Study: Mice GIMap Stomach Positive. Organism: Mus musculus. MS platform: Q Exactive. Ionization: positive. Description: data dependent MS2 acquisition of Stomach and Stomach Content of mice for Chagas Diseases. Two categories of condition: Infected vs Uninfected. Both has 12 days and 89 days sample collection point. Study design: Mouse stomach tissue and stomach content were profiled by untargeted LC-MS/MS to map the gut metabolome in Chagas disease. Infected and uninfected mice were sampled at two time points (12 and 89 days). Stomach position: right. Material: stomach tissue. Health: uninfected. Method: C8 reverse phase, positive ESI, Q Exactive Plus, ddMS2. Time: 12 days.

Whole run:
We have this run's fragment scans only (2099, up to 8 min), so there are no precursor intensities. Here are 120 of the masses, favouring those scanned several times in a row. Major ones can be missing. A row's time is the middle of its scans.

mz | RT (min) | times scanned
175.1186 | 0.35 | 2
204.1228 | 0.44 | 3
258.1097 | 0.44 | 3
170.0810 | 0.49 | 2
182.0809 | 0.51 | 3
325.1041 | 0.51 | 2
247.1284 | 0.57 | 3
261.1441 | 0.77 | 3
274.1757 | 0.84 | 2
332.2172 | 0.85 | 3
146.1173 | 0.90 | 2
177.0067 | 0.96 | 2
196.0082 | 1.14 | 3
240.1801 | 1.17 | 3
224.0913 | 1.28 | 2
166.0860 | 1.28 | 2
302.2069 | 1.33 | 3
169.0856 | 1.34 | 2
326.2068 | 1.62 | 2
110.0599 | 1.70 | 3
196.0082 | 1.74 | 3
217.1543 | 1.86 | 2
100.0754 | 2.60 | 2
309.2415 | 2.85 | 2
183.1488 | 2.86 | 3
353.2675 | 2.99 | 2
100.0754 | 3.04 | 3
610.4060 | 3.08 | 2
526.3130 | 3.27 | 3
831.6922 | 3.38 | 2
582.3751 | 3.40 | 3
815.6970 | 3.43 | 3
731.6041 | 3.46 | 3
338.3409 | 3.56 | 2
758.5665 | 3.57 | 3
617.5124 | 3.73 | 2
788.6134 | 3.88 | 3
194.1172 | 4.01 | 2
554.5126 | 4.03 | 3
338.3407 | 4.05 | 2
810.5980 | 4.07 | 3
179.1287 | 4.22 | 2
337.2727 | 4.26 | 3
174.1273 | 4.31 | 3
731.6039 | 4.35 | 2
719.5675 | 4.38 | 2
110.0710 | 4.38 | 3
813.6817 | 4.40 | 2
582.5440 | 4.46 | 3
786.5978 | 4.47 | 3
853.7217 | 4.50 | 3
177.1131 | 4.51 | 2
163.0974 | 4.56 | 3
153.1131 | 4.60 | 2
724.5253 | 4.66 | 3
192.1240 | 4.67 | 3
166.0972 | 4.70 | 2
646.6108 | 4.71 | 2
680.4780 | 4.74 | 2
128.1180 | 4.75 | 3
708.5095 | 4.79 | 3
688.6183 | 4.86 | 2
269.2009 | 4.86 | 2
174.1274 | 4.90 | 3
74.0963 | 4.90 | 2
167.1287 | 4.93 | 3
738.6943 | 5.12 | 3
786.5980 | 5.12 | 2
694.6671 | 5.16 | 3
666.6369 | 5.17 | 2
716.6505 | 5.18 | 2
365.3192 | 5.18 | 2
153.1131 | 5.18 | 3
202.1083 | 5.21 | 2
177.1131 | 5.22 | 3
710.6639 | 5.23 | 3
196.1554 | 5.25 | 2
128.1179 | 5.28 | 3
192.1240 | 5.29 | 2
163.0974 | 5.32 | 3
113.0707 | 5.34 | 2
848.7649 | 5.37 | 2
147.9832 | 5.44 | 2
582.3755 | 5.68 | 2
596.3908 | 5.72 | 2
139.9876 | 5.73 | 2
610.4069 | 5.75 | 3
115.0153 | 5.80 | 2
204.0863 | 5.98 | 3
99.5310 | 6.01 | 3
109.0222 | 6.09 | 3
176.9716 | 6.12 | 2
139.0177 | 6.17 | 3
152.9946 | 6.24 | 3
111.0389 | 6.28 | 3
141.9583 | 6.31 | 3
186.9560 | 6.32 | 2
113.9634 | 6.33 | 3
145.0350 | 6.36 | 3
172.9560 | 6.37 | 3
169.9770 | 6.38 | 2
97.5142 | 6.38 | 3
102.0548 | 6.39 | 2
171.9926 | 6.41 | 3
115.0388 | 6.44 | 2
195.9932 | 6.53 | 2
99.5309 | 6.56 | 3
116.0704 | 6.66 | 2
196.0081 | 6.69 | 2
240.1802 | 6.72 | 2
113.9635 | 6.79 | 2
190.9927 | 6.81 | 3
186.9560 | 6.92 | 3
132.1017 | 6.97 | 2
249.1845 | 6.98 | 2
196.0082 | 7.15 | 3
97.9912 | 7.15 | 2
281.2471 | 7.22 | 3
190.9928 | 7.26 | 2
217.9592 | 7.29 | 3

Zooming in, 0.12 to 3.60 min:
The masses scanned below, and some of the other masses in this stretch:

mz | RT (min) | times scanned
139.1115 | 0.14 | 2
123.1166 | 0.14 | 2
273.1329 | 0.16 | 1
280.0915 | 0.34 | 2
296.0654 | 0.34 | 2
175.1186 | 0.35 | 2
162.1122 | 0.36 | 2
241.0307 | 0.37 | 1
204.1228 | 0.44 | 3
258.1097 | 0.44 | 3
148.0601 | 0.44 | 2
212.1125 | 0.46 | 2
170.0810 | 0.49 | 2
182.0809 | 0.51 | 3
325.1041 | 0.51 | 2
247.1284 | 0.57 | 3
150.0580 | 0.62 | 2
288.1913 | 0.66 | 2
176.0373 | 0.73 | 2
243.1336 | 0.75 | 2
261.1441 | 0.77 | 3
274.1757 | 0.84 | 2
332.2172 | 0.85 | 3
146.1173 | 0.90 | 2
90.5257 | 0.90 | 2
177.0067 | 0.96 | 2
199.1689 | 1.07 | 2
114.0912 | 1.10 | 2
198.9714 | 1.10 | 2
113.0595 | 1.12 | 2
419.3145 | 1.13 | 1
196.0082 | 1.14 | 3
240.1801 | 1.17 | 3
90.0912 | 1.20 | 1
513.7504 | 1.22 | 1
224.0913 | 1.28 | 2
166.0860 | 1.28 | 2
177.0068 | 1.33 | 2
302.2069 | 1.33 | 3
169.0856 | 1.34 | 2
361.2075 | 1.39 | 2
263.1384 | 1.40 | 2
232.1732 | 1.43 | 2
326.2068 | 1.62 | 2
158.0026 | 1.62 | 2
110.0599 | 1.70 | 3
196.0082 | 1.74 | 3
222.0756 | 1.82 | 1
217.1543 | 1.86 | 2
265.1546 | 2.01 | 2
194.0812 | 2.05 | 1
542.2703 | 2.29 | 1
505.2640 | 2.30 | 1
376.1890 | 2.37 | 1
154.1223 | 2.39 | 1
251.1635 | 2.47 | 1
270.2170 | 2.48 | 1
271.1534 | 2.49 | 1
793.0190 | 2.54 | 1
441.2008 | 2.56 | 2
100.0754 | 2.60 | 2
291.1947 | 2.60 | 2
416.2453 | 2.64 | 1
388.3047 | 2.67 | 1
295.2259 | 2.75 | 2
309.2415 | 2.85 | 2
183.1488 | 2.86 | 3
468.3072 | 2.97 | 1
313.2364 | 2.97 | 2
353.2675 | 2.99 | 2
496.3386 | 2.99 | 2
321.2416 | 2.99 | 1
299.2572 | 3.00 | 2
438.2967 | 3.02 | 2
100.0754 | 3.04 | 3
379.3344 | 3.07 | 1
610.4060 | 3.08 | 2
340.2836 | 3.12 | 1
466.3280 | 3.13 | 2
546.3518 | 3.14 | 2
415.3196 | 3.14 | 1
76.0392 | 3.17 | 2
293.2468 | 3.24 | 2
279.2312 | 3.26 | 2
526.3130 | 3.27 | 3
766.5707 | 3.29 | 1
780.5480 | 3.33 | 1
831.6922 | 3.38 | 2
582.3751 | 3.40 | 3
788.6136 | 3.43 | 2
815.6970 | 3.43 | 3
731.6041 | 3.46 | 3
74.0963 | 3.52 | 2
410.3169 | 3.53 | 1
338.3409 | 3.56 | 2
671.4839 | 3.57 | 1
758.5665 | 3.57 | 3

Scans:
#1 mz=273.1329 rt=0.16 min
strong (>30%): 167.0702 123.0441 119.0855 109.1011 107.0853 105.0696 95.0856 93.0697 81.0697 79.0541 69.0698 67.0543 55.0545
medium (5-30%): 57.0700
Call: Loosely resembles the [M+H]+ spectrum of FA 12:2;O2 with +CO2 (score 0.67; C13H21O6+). Ranked ion formulas (unconfirmed): C13H21O6+, score 0.87. Top candidate: [M+H]+ of C13H20O6. If C13H21O6+: fragments: 167.0702 C9H11O3+, 123.0441 C7H7O2+, 119.0855 C9H11+, 109.1011 C8H13+, 107.0853 C8H11+, 105.0696 C8H9+, 95.0856 C7H11+, 93.0697 C7H9+, 81.0697 C6H9+, 79.0541 C6H7+, 69.0698 C5H9+, 67.0543 C5H7+, 57.0700 C4H9+, 55.0545 C4H7+. Precursor loses C6H12O6 to 93.0697.

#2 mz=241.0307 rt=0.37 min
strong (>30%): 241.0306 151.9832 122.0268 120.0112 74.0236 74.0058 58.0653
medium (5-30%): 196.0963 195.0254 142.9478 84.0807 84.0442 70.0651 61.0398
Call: C6H12N2O4S2, [M+H]+: Cystine or an isomer (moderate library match). NC(CSSCC(N)C(=O)O)C(=O)O.
Fragment ions:
74.0058: C2H4NS+
74.0236: C2H4NO2+
120.0112: C3H6NO2S+
122.0268: C3H8NO2S+
151.9832: C3H6NO2S2+ (C3H7NO2 lost)
195.0254: C5H11N2O2S2+ (CH2O2 lost)
241.0306: C6H13N2O4S2+ precursor

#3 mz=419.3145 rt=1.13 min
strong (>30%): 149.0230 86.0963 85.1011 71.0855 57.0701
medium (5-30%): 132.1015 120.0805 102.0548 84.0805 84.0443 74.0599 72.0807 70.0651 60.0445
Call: By mass alone: 132.1015 C6H14NO2+, 120.0805 C8H10N+, 102.0548 C4H8NO2+, 86.0963 C5H12N+, 85.1011 C6H13+, 84.0805 C5H10N+, 84.0443 C4H6NO+, 74.0599 C3H8NO+, 72.0807 C4H10N+, 71.0855 C5H11+, 70.0651 C4H8N+, 60.0445 C2H6NO+, 57.0701 C4H9+. Commonly read as 86.0963 (leucine or isoleucine immonium), 84.0443 (glutamate or glutamine fragment), 70.0651 (proline immonium), though other structures fit.

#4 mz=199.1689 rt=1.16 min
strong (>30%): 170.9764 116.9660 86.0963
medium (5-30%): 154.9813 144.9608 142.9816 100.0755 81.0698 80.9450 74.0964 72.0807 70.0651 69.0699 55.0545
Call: By mass alone: 81.0698 C6H9+, 69.0699 C5H9+, 55.0545 C4H7+.

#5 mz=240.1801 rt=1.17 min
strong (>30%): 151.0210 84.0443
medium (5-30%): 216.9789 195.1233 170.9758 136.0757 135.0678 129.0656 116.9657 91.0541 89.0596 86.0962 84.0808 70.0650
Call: Ion formula probably C10H26NO5+. This spectrum alone may not be enough to confirm it.

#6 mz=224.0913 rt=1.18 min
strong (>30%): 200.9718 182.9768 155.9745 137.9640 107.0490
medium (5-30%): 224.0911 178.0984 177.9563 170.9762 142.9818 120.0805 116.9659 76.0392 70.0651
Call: [M+H]+ of C11H13NO4; best candidate, uncertain: 2-[3-(4-hydroxyphenyl)propanoylamino]acetic acid, O=C(O)CNC(=O)CCc1ccc(O)cc1. Much of the strong signal is not assigned to this ion.

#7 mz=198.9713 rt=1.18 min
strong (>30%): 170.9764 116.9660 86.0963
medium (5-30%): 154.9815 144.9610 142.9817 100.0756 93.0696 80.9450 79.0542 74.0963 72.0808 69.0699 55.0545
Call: Precursor loses CO to 170.9764, CO2 to 154.9815.

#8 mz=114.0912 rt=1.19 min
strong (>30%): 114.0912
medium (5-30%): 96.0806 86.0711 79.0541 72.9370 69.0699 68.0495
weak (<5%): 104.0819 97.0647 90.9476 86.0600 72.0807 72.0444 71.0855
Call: [M+H]+ of C6H11NO; best candidate, uncertain: Caprolactam, OC1=NCCCCC1. (p = 0.53).
Chance of each structure:
Caprolactam, OC1=NCCCCC1 as [M+H]+ 0.53
Aminocaproic acid, NCCCCCC(=O)O as [M+H-H2O]+ 0.04
none of these 0.43
Fragment ions:
68.0495: C4H6N+ (C2H6O lost)
69.0699: C5H9+ (CH3NO lost)
71.0855: C5H11+ (HNCO lost)
72.0444: C3H6NO+ (C3H6 lost)
72.0807: C4H10N+ (C2H2O lost)
79.0541: C6H7+ (H2O + NH3 lost)
86.0600: C4H8NO+ (C2H4 lost)
96.0806: C6H10N+ (H2O lost)
97.0647: C6H9O+ (NH3 lost)
114.0912: C6H12NO+ precursor

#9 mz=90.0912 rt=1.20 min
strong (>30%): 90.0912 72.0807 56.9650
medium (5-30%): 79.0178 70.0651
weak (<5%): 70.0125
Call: [M+H]+ of C4H11NO; a weak lead is Dimethylethanolamine, CN(C)CCO or something close to it. (p = 0.51). Class: Organonitrogen compounds.
Chance of each structure for C4H11NO [M+H]+:
Dimethylethanolamine, CN(C)CCO 0.49
none of these 0.51
Fragment ions:
72.0807: C4H10N+ (H2O lost)
90.0912: C4H12NO+ precursor

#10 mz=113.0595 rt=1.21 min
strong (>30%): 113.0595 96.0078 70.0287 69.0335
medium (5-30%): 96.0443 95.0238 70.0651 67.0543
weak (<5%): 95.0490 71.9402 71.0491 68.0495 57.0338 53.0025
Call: C6H9O2+; most likely C6H8O2 as [M+H]+. No structure assigned.

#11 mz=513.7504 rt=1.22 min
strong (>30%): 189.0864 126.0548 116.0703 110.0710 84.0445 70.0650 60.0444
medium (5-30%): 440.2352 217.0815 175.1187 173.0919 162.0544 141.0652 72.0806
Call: By mass alone: 173.0919 C7H13N2O3+, 141.0652 C6H9N2O2+, 126.0548 C6H8NO2+, 116.0703 C5H10NO2+, 110.0710 C5H8N3+, 84.0445 C4H6NO+, 72.0806 C4H10N+, 70.0650 C4H8N+, 60.0444 C2H6NO+. Commonly read as 110.0710 (histidine immonium), 84.0445 (glutamate or glutamine fragment), 70.0650 (proline immonium), though other structures fit.

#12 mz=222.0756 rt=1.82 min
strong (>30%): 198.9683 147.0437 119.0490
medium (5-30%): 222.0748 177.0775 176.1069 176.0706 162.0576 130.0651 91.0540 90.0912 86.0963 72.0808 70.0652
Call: C11H12NO4+; most likely C11H11NO4 as [M+H]+. No structure assigned. (p = 0.94).
Chance of each structure for C11H11NO4 [M+H]+:
2-[[(E)-3-(4-hydroxyphenyl)prop-2-enoyl]amino]acetic acid, O=C(O)CNC(=O)C=Cc1ccc(O)cc1 0.47
none of these 0.53
Fragment ions:
70.0652: C4H8N+
91.0540: C7H7+
119.0490: C8H7O+
130.0651: C9H8N+ (C2H4O4 lost)
147.0437: C9H7O2+ (C2H5NO2 lost)
176.0706: C10H10NO2+ (CH2O2 lost)
177.0775: C10H11NO2+•
222.0748: C11H12NO4+ precursor

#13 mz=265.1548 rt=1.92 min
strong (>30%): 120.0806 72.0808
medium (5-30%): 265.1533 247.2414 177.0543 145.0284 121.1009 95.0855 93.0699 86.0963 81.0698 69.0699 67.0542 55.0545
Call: [M+H]+ of C14H20N2O3; a weak lead is Phenylalanylvaline, CC(C)C(NC(=O)C(N)Cc1ccccc1)C(=O)O or something close to it. This scan alone may not settle the call. (p = 0.57).
Chance of each structure for C14H20N2O3 [M+H]+:
Phenylalanylvaline, CC(C)C(NC(=O)C(N)Cc1ccccc1)C(=O)O 0.42
none of these 0.58
Fragment ions:
55.0545: C4H7+
67.0542: C5H7+
69.0699: C5H9+
72.0808: C4H10N+
81.0698: C6H9+
86.0963: C5H12N+
93.0699: C7H9+
95.0855: C7H11+
120.0806: C8H10N+
121.1009: C9H13+
145.0284: C9H5O2+
177.0543: C10H9O3+ (C4H12N2 lost)
265.1533: C14H21N2O3+ precursor

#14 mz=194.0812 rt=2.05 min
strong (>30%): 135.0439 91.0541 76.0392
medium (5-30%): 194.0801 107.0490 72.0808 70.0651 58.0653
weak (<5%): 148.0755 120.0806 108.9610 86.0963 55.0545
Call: [M+H]+ of C10H11NO3: Phenylacetylglycine, O=C(O)CNC(=O)Cc1ccccc1. (p = 0.90). Class: Carboxylic acids and derivatives.
Chance of each structure for C10H11NO3 [M+H]+:
Phenylacetylglycine, O=C(O)CNC(=O)Cc1ccccc1 0.90
none of these 0.10
Fragment ions:
58.0653: C3H8N+
70.0651: C4H8N+
76.0392: C2H6NO2+
91.0541: C7H7+ benzyl/tropylium
107.0490: C7H7O+ (C3H5NO2 lost)
135.0439: C8H7O2+ (C2H5NO lost)
194.0801: C10H12NO3+ precursor

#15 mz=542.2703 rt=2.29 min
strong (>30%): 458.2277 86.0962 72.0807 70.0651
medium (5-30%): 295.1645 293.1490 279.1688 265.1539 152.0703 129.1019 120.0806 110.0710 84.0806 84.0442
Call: C25H40N3O10+; most likely C25H39N3O10 as [M+H]+. No structure assigned. (p = 0.92). Class: Carboxylic acids and derivatives.
Chance of each structure for C25H39N3O10 [M+H]+:
CCC(C)C(NC(=O)C(NCC(=O)C(O)C(O)C(O)CO)C(C)O)C(=O)NC(Cc1ccccc1)C(=O)O (in silico) 0.17
none of these 0.83
Fragment ions:
70.0651: C4H8N+
72.0807: C4H10N+
84.0442: C4H6NO+
84.0806: C5H10N+
86.0962: C5H12N+
110.0710: C5H8N3+
120.0806: C8H10N+
129.1019: C6H13N2O+
152.0703: C8H10NO2+
265.1539: C14H21N2O3+
279.1688: C15H23N2O3+
293.1490: C15H21N2O4+
295.1645: C15H23N2O4+
458.2277: C24H32N3O6+

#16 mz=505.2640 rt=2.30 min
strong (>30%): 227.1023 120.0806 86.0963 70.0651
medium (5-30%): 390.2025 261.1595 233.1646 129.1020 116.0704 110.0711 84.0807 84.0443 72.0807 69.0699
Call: C25H37N4O7+; most likely C25H36N4O7 as [M+H]+. No structure assigned. (p = 0.99).
Chance of each structure for C25H36N4O7 [M+H]+:
CCC(C)C(N)C(=O)NC(Cc1ccccc1)C(=O)NC(CCC(=O)O)C(=O)N1CCCC1C(=O)O (in silico) 0.19
none of these 0.81
Fragment ions:
69.0699: C5H9+
70.0651: C4H8N+
72.0807: C4H10N+
84.0443: C4H6NO+
84.0807: C5H10N+
86.0963: C5H12N+
110.0711: C5H8N3+
116.0704: C5H10NO2+
120.0806: C8H10N+
129.1020: C6H13N2O+
227.1023: C10H15N2O4+
233.1646: C14H21N2O+
261.1595: C15H21N2O2+
390.2025: C20H28N3O5+

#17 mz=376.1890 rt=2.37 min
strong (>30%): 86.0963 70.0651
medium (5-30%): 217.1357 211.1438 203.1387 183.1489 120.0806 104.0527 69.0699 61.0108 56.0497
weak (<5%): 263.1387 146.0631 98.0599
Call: C16H30N3O5S+; most likely C16H29N3O5S as [M+H]+. No structure assigned. (p = 0.99). Class: Carboxylic acids and derivatives.
Chance of each structure for C16H29N3O5S [M+H]+:
CCC(C)C(NC(=O)C(CCSC)NC(C)=O)C(=O)NC(C)C(=O)O (in silico) 0.17
none of these 0.83
Fragment ions:
56.0497: C3H6N+
61.0108: C2H5S+
69.0699: C5H9+
70.0651: C4H8N+
86.0963: C5H12N+
104.0527: C4H10NS+
120.0806: C8H10N+
146.0631: C6H12NOS+
183.1489: C10H19N2O+
203.1387: C9H19N2O3+
211.1438: C11H19N2O2+
217.1357: C10H21N2OS+
263.1387: C14H19N2O3+

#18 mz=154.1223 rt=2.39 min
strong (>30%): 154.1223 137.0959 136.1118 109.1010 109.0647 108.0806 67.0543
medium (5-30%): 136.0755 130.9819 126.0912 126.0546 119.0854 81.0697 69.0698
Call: The ion is C9H16NO+. (p = 0.99).
Fragment ions:
67.0543: C5H7+ (C4H9NO lost)
69.0698: C5H9+ (C4H7NO lost)
81.0697: C6H9+ (C3H7NO lost)
108.0806: C7H10N+ (C2H6O lost)
109.0647: C7H9O+ (C2H7N lost)
109.1010: C8H13+ (CH3NO lost)
119.0854: C9H11+ (H2O + NH3 lost)
126.0912: C7H12NO+ (C2H4 lost)
136.1118: C9H14N+ (H2O lost)
137.0959: C9H13O+ (NH3 lost)
154.1223: C9H16NO+ precursor

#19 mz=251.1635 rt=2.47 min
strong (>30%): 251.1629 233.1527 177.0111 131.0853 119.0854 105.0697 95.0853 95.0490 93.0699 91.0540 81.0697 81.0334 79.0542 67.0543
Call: Formula C15H22O3 ([M+H]+), rings plus double bonds: 5. No structure assigned.
Fragment ions:
67.0543: C5H7+
79.0542: C6H7+
81.0334: C5H5O+
81.0697: C6H9+
91.0540: C7H7+
93.0699: C7H9+
95.0490: C6H7O+
95.0853: C7H11+
105.0697: C8H9+
119.0854: C9H11+
131.0853: C10H11+
233.1527: C15H21O2+ (H2O lost)
251.1629: C15H23O3+ precursor

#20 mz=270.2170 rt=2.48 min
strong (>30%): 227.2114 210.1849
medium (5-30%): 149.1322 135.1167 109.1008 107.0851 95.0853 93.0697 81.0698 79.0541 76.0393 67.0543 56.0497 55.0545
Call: C14H28N3O2+; most likely C14H27N3O2 as [M+H]+. No structure assigned. This scan alone may not settle the call. (p = 0.82).
Fragment ions:
55.0545: C4H7+
56.0497: C3H6N+
67.0543: C5H7+
76.0393: C2H6NO2+
79.0541: C6H7+
81.0698: C6H9+
93.0697: C7H9+
95.0853: C7H11+
107.0851: C8H11+
109.1008: C8H13+
135.1167: C10H15+
149.1322: C11H17+
210.1849: C13H24NO+ (CH4N2O lost)
227.2114: C13H27N2O+ (HNCO lost)

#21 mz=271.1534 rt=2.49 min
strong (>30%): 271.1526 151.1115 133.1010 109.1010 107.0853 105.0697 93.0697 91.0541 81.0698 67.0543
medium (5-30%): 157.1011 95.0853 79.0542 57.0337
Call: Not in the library, but it fragments like 1,5,9-trihydroxy-5,7,7-trimethyl-4,5a,6,8,8a,9-hexahydro-1H-azuleno[5,6-c]furan-3-one (CC1(C)CC2C(O)C3=C(CC(C)(O)C2C1)C(=O)OC3O) offset by -12.0000 = -C. Ion C14H23O5+, neutral C14H22O5. The scaffold is a hypothesis.
Fragment ions:
57.0337: C3H5O+
67.0543: C5H7+
79.0542: C6H7+
81.0698: C6H9+
91.0541: C7H7+
93.0697: C7H9+
95.0853: C7H11+
105.0697: C8H9+
107.0853: C8H11+
109.1010: C8H13+
133.1010: C10H13+
157.1011: C12H13+
271.1526: C14H23O5+ precursor

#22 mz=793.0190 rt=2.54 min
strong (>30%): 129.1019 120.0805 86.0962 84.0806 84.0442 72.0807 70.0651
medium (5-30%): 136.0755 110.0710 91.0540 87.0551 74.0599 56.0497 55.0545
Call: By mass alone: 136.0755 C8H10NO+, 129.1019 C6H13N2O+, 120.0805 C8H10N+, 110.0710 C5H8N3+, 91.0540 C7H7+, 87.0551 C3H7N2O+, 86.0962 C5H12N+, 84.0806 C5H10N+, 84.0442 C4H6NO+, 74.0599 C3H8NO+, 72.0807 C4H10N+, 70.0651 C4H8N+, 56.0497 C3H6N+, 55.0545 C4H7+. Commonly read as 136.0755 (tyrosine immonium), 120.0805 (phenylalanine immonium), 110.0710 (histidine immonium), though other structures fit.

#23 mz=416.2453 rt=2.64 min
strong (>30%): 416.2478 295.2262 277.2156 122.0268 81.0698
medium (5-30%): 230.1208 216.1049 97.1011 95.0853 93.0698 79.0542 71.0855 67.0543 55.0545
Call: C21H38NO5S+; most likely C21H37NO5S as [M+H]+. No structure assigned. (p = 0.74).
Fragment ions:
55.0545: C4H7+
67.0543: C5H7+
71.0855: C5H11+
79.0542: C6H7+
81.0698: C6H9+
93.0698: C7H9+
95.0853: C7H11+
97.1011: C7H13+
122.0268: C3H8NO2S+
216.1049: C10H18NO2S+
230.1208: C11H20NO2S+
277.2156: C18H29O2+
295.2262: C18H31O3+
416.2478: C21H38NO5S+ precursor

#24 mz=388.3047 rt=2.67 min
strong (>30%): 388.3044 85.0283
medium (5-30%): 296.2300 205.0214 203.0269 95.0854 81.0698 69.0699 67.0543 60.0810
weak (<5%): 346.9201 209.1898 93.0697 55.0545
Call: Level 3: CAR 14:0;O | C21H41NO5 | [M+H]+. Only the carbons, unsaturation and extra oxygens of the chain are known.
Fragment ions:
55.0545: C4H7+
60.0810: C3H10N+
67.0543: C5H7+
69.0699: C5H9+
81.0698: C6H9+
85.0283: C4H5O2+
93.0697: C7H9+
95.0854: C7H11+
388.3044: C21H42NO5+ precursor

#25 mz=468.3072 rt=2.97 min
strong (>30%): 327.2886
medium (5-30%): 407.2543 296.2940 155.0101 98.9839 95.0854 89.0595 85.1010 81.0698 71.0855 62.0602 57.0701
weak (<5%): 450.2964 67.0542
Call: Fragments are those of a lysophosphatidylethanolamine. Mass fits LPE 17:0, C22H46NO7P, as [M+H]+.
Fragment ions:
57.0701: C4H9+
62.0602: C2H8NO+
67.0542: C5H7+
71.0855: C5H11+
81.0698: C6H9+
85.1010: C6H13+
89.0595: C4H9O2+
95.0854: C7H11+
98.9839: H4O4P+
155.0101: C3H8O5P+
296.2940: C19H38NO+
327.2886: C20H39O3+
407.2543: C20H40O6P+ (C2H7NO lost)
450.2964: C22H45NO6P+ (H2O lost)

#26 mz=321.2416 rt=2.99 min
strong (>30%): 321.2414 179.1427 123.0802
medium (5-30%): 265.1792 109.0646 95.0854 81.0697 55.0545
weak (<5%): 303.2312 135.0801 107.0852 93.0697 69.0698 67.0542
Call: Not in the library, but it fragments like FA 18:4 offset by +44.0262 = +C2H4O. Ion C20H33O3+, neutral C20H32O3. The link is tentative.
Fragment ions:
55.0545: C4H7+
67.0542: C5H7+
69.0698: C5H9+
81.0697: C6H9+
93.0697: C7H9+
95.0854: C7H11+
107.0852: C8H11+
109.0646: C7H9O+
123.0802: C8H11O+
135.0801: C9H11O+
179.1427: C12H19O+
265.1792: C16H25O3+ (C4H8 lost)
303.2312: C20H31O2+ (H2O lost)
321.2414: C20H33O3+ precursor

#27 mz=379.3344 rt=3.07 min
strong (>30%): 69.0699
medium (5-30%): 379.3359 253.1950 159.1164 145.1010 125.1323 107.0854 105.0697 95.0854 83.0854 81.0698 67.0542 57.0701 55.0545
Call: The ion is C28H43+. (p = 1.00). Class: Steroids and steroid derivatives.
Chance of each structure:
Ergosterol, CC(C)C(C)C=CC(C)C1CCC2C3=CC=C4CC(O)CCC4(C)C3CCC21C as [M+H-H2O]+ 0.26
CC(C)C(C)C=CC(C)C1CCC2C3C(O)C=C4CC(O)CCC4(C)C3CCC12C as [M+H-2H2O]+ 0.08
CC1=C(C=CC2=CCCC3(C)C2CCC3C(C)C=CC(C)C(C)C)CC(O)CC1 as [M+H-H2O]+ 0.04
ergosta-7,22-diene-3beta,6beta-diol, CC(C)C(C)C=CC(C)C1CCC2C3=CC(O)C4CC(O)CCC4(C)C3CCC21C as [M+H-2H2O]+ 0.03
none of these 0.59
Fragment ions:
55.0545: C4H7+
57.0701: C4H9+
67.0542: C5H7+
69.0699: C5H9+
81.0698: C6H9+
83.0854: C6H11+
95.0854: C7H11+
105.0697: C8H9+
107.0854: C8H11+
125.1323: C9H17+
145.1010: C11H13+
159.1164: C12H15+
253.1950: C19H25+
379.3359: C28H43+ precursor

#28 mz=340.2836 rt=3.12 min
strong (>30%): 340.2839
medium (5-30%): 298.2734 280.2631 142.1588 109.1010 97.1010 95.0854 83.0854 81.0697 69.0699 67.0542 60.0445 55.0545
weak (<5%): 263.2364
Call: C20H38NO3+; most likely C20H37NO3 as [M+H]+. No structure assigned. (p = 0.79). Class: Fatty Acyls.
Fragment ions:
55.0545: C4H7+
60.0445: C2H6NO+
67.0542: C5H7+
69.0699: C5H9+
81.0697: C6H9+
83.0854: C6H11+
95.0854: C7H11+
97.1010: C7H13+
109.1010: C8H13+
142.1588: C9H20N+
263.2364: C18H31O+ (C2H7NO2 lost)
280.2631: C18H34NO+ (C2H4O2 lost)
298.2734: C18H36NO2+ (C2H2O lost)
340.2839: C20H38NO3+ precursor

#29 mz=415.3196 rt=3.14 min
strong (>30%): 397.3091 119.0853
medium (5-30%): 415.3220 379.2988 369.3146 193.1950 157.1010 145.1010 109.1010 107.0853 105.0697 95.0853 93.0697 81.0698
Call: Level 3: related to the [M+H-H2O]+ ion of Calcidiol, C=C1CCC(O)CC1=CC=C1CCCC2(C)C1CCC2C(C)CCCC(C)(C)O, with +O2 (+31.9898 Da). Ion formula C27H43O3+. The formula is firmer than the structure.
Fragment ions:
81.0698: C6H9+
93.0697: C7H9+
95.0853: C7H11+
105.0697: C8H9+
107.0853: C8H11+
109.1010: C8H13+
119.0853: C9H11+
157.1010: C12H13+
397.3091: C27H41O2+ (H2O lost)
415.3220: C27H43O3+ precursor

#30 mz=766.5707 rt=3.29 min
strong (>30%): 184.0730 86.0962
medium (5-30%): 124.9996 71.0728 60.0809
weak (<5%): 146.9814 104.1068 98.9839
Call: The ion is C44H81NO7P+. (p = 0.99).
Fragment ions:
60.0809: C3H10N+
86.0962: C5H12N+
98.9839: H4O4P+
124.9996: C2H6O4P+
184.0730: C5H15NO4P+

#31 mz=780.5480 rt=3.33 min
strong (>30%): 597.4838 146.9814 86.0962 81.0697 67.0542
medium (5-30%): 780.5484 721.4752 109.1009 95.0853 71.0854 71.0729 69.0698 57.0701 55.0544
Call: C42H80NNaO8P+; most likely C42H80NO8P as [M+Na]+. No structure assigned. (p = 0.90). Class: Glycerophospholipids.
Fragment ions:
55.0544: C4H7+
57.0701: C4H9+
67.0542: C5H7+
69.0698: C5H9+
71.0854: C5H11+
81.0697: C6H9+
86.0962: C5H12N+
95.0853: C7H11+
109.1009: C8H13+
146.9814: C2H5NaO4P+
721.4752: C39H71NaO8P+ (C3H9N lost)
780.5484: C42H80NNaO8P+ precursor

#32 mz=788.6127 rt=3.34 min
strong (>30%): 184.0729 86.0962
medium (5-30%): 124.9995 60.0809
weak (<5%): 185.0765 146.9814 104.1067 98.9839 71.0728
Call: [M+H]+ of PC 36:1, C44H86NO8P. (p = 0.97).
Fragment ions:
60.0809: C3H10N+
86.0962: C5H12N+
98.9839: H4O4P+
124.9995: C2H6O4P+
184.0729: C5H15NO4P+

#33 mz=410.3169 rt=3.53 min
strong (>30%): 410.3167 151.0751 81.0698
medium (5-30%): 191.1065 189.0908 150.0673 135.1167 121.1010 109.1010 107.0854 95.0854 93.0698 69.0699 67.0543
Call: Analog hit: delta-Tocotrienol | CC(C)=CCCC(C)=CCCC(C)=CCCC1(C)CCc2cc(O)cc(C)c2O1 | [M]+ | delta +14.0157 | +CH2. Ion formula C28H42O2+. Suggests one more CH2 (methylated form or homolog). The scaffold is a hypothesis.
Fragment ions:
69.0699: C5H9+
81.0698: C6H9+
93.0698: C7H9+
95.0854: C7H11+
107.0854: C8H11+
109.1010: C8H13+
121.1010: C9H13+
135.1167: C10H15+
150.0673: C9H10O2+•
151.0751: C9H11O2+
189.0908: C12H13O2+
191.1065: C12H15O2+
410.3167: C28H42O2+ precursor

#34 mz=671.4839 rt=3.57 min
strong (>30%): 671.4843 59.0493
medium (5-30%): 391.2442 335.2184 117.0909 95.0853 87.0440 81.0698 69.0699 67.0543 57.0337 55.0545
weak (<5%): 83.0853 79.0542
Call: Ion formula probably C39H68NaO7+. This spectrum alone may not be enough to confirm it. (p = 0.67).
Fragment ions:
55.0545: C4H7+
57.0337: C3H5O+
59.0493: C3H7O+
67.0543: C5H7+
69.0699: C5H9+
79.0542: C6H7+
81.0698: C6H9+
83.0853: C6H11+
87.0440: C4H7O2+
95.0853: C7H11+
117.0909: C6H13O2+
335.2184: C18H32NaO4+
391.2442: C21H36NaO5+
671.4843: C39H68NaO7+ precursor

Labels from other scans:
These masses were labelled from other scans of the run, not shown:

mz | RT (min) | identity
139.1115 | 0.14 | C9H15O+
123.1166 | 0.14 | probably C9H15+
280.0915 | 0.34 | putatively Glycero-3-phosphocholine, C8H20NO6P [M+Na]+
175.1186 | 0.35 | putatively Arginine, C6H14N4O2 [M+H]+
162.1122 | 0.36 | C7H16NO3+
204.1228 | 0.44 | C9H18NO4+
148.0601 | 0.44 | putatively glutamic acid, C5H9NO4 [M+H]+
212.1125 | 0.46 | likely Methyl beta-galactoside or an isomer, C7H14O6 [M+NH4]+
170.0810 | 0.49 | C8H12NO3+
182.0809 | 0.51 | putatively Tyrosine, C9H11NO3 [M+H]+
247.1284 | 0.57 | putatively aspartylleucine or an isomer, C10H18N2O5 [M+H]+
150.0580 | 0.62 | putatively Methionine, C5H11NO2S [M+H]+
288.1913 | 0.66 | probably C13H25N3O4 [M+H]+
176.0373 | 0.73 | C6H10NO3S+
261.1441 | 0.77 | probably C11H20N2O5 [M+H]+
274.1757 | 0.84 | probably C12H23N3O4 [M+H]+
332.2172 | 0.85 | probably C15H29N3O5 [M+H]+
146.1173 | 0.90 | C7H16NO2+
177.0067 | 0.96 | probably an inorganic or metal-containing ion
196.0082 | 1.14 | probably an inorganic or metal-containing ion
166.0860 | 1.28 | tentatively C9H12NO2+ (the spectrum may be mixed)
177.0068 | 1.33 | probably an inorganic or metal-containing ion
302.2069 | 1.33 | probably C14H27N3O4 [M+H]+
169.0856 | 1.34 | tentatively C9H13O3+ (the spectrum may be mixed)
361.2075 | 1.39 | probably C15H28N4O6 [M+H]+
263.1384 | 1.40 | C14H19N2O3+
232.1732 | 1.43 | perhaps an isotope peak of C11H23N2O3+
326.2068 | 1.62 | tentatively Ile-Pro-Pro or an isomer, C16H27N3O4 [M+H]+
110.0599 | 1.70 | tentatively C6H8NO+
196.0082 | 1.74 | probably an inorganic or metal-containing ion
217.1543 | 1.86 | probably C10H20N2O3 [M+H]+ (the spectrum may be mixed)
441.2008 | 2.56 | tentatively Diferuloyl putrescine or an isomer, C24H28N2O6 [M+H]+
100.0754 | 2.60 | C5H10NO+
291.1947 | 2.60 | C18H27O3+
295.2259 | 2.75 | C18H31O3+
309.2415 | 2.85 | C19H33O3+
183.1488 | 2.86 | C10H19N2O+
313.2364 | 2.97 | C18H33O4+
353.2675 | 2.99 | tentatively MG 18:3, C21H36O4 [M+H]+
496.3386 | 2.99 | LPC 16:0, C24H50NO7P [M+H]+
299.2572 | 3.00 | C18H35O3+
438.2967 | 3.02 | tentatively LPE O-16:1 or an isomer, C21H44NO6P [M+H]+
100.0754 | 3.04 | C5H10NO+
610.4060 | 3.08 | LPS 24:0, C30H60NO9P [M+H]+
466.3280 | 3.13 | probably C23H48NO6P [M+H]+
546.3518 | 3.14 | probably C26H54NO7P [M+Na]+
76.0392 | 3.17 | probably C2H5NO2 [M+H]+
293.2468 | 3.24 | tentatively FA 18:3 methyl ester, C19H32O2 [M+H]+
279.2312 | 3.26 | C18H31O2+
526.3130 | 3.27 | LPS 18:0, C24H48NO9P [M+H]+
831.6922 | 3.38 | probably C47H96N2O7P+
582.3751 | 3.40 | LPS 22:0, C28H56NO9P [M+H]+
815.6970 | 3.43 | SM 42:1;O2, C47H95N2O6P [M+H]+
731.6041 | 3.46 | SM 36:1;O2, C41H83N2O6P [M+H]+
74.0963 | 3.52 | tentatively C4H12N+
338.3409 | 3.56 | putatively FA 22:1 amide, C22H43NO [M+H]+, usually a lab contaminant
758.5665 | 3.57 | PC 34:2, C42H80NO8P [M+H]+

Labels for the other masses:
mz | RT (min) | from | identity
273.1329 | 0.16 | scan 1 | not assigned
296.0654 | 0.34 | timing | probably [M+K]+ of the molecule that gives 280.0915 (putatively Glycero-3-phosphocholine)
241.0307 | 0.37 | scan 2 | tentatively Cystine or an isomer, C6H12N2O4S2 [M+H]+
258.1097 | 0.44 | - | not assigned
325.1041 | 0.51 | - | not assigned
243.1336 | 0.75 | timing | probably [M+H-H2O]+ of the molecule that gives 261.1441 (C11H20N2O5)
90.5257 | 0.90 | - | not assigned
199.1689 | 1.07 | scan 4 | not assigned
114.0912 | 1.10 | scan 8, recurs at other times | tentatively Caprolactam, C6H11NO [M+H]+, usually a lab contaminant (perhaps background, or a peak's tail)
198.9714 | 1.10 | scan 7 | not assigned
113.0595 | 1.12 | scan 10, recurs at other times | probably C6H8O2 [M+H]+ (perhaps background, or a peak's tail)
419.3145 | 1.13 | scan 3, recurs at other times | not assigned (perhaps background, or a peak's tail)
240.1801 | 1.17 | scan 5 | tentatively C10H26NO5+
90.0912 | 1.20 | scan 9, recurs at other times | tentatively Dimethylethanolamine or an isomer, C4H11NO [M+H]+ (perhaps background, or a peak's tail)
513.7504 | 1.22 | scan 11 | not assigned
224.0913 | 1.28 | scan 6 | tentatively 2-[3-(4-hydroxyphenyl)propanoylamino]acetic acid, C11H13NO4 [M+H]+ (the spectrum may be mixed)
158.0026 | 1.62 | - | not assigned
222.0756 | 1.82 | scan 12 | probably C11H11NO4 [M+H]+
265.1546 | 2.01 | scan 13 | tentatively Phenylalanylvaline or an isomer, C14H20N2O3 [M+H]+
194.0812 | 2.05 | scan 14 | Phenylacetylglycine, C10H11NO3 [M+H]+
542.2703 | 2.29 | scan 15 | probably C25H39N3O10 [M+H]+
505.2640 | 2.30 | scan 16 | probably C25H36N4O7 [M+H]+
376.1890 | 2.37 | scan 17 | probably C16H29N3O5S [M+H]+
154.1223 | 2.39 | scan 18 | C9H16NO+
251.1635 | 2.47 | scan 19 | probably C15H22O3 [M+H]+
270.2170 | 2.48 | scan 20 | probably C14H27N3O2 [M+H]+
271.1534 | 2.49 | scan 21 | C14H23O5+
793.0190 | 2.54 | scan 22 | not assigned
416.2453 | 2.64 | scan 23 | probably C21H37NO5S [M+H]+
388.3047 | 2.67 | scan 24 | CAR 14:0;O, C21H41NO5 [M+H]+
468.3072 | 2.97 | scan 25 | LPE 17:0, C22H46NO7P [M+H]+
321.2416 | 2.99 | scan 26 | C20H33O3+
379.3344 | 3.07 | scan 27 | C28H43+
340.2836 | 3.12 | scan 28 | probably C20H37NO3 [M+H]+
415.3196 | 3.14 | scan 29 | C27H43O3+
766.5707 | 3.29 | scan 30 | C44H81NO7P+
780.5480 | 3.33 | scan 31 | probably C42H80NO8P [M+Na]+
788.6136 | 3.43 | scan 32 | PC 36:1, C44H86NO8P [M+H]+
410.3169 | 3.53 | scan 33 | C28H42O2+
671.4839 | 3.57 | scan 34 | tentatively C39H68NaO7+

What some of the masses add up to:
- At 0.34 min, 2 masses probably come from one molecule, putatively Glycero-3-phosphocholine (C8H20NO6P): 280.0915 [M+Na]+ and 296.0654 [M+K]+.
- At 0.77 min, 2 masses probably come from one molecule, C11H20N2O5: 261.1441 [M+H]+ and 243.1336 [M+H-H2O]+.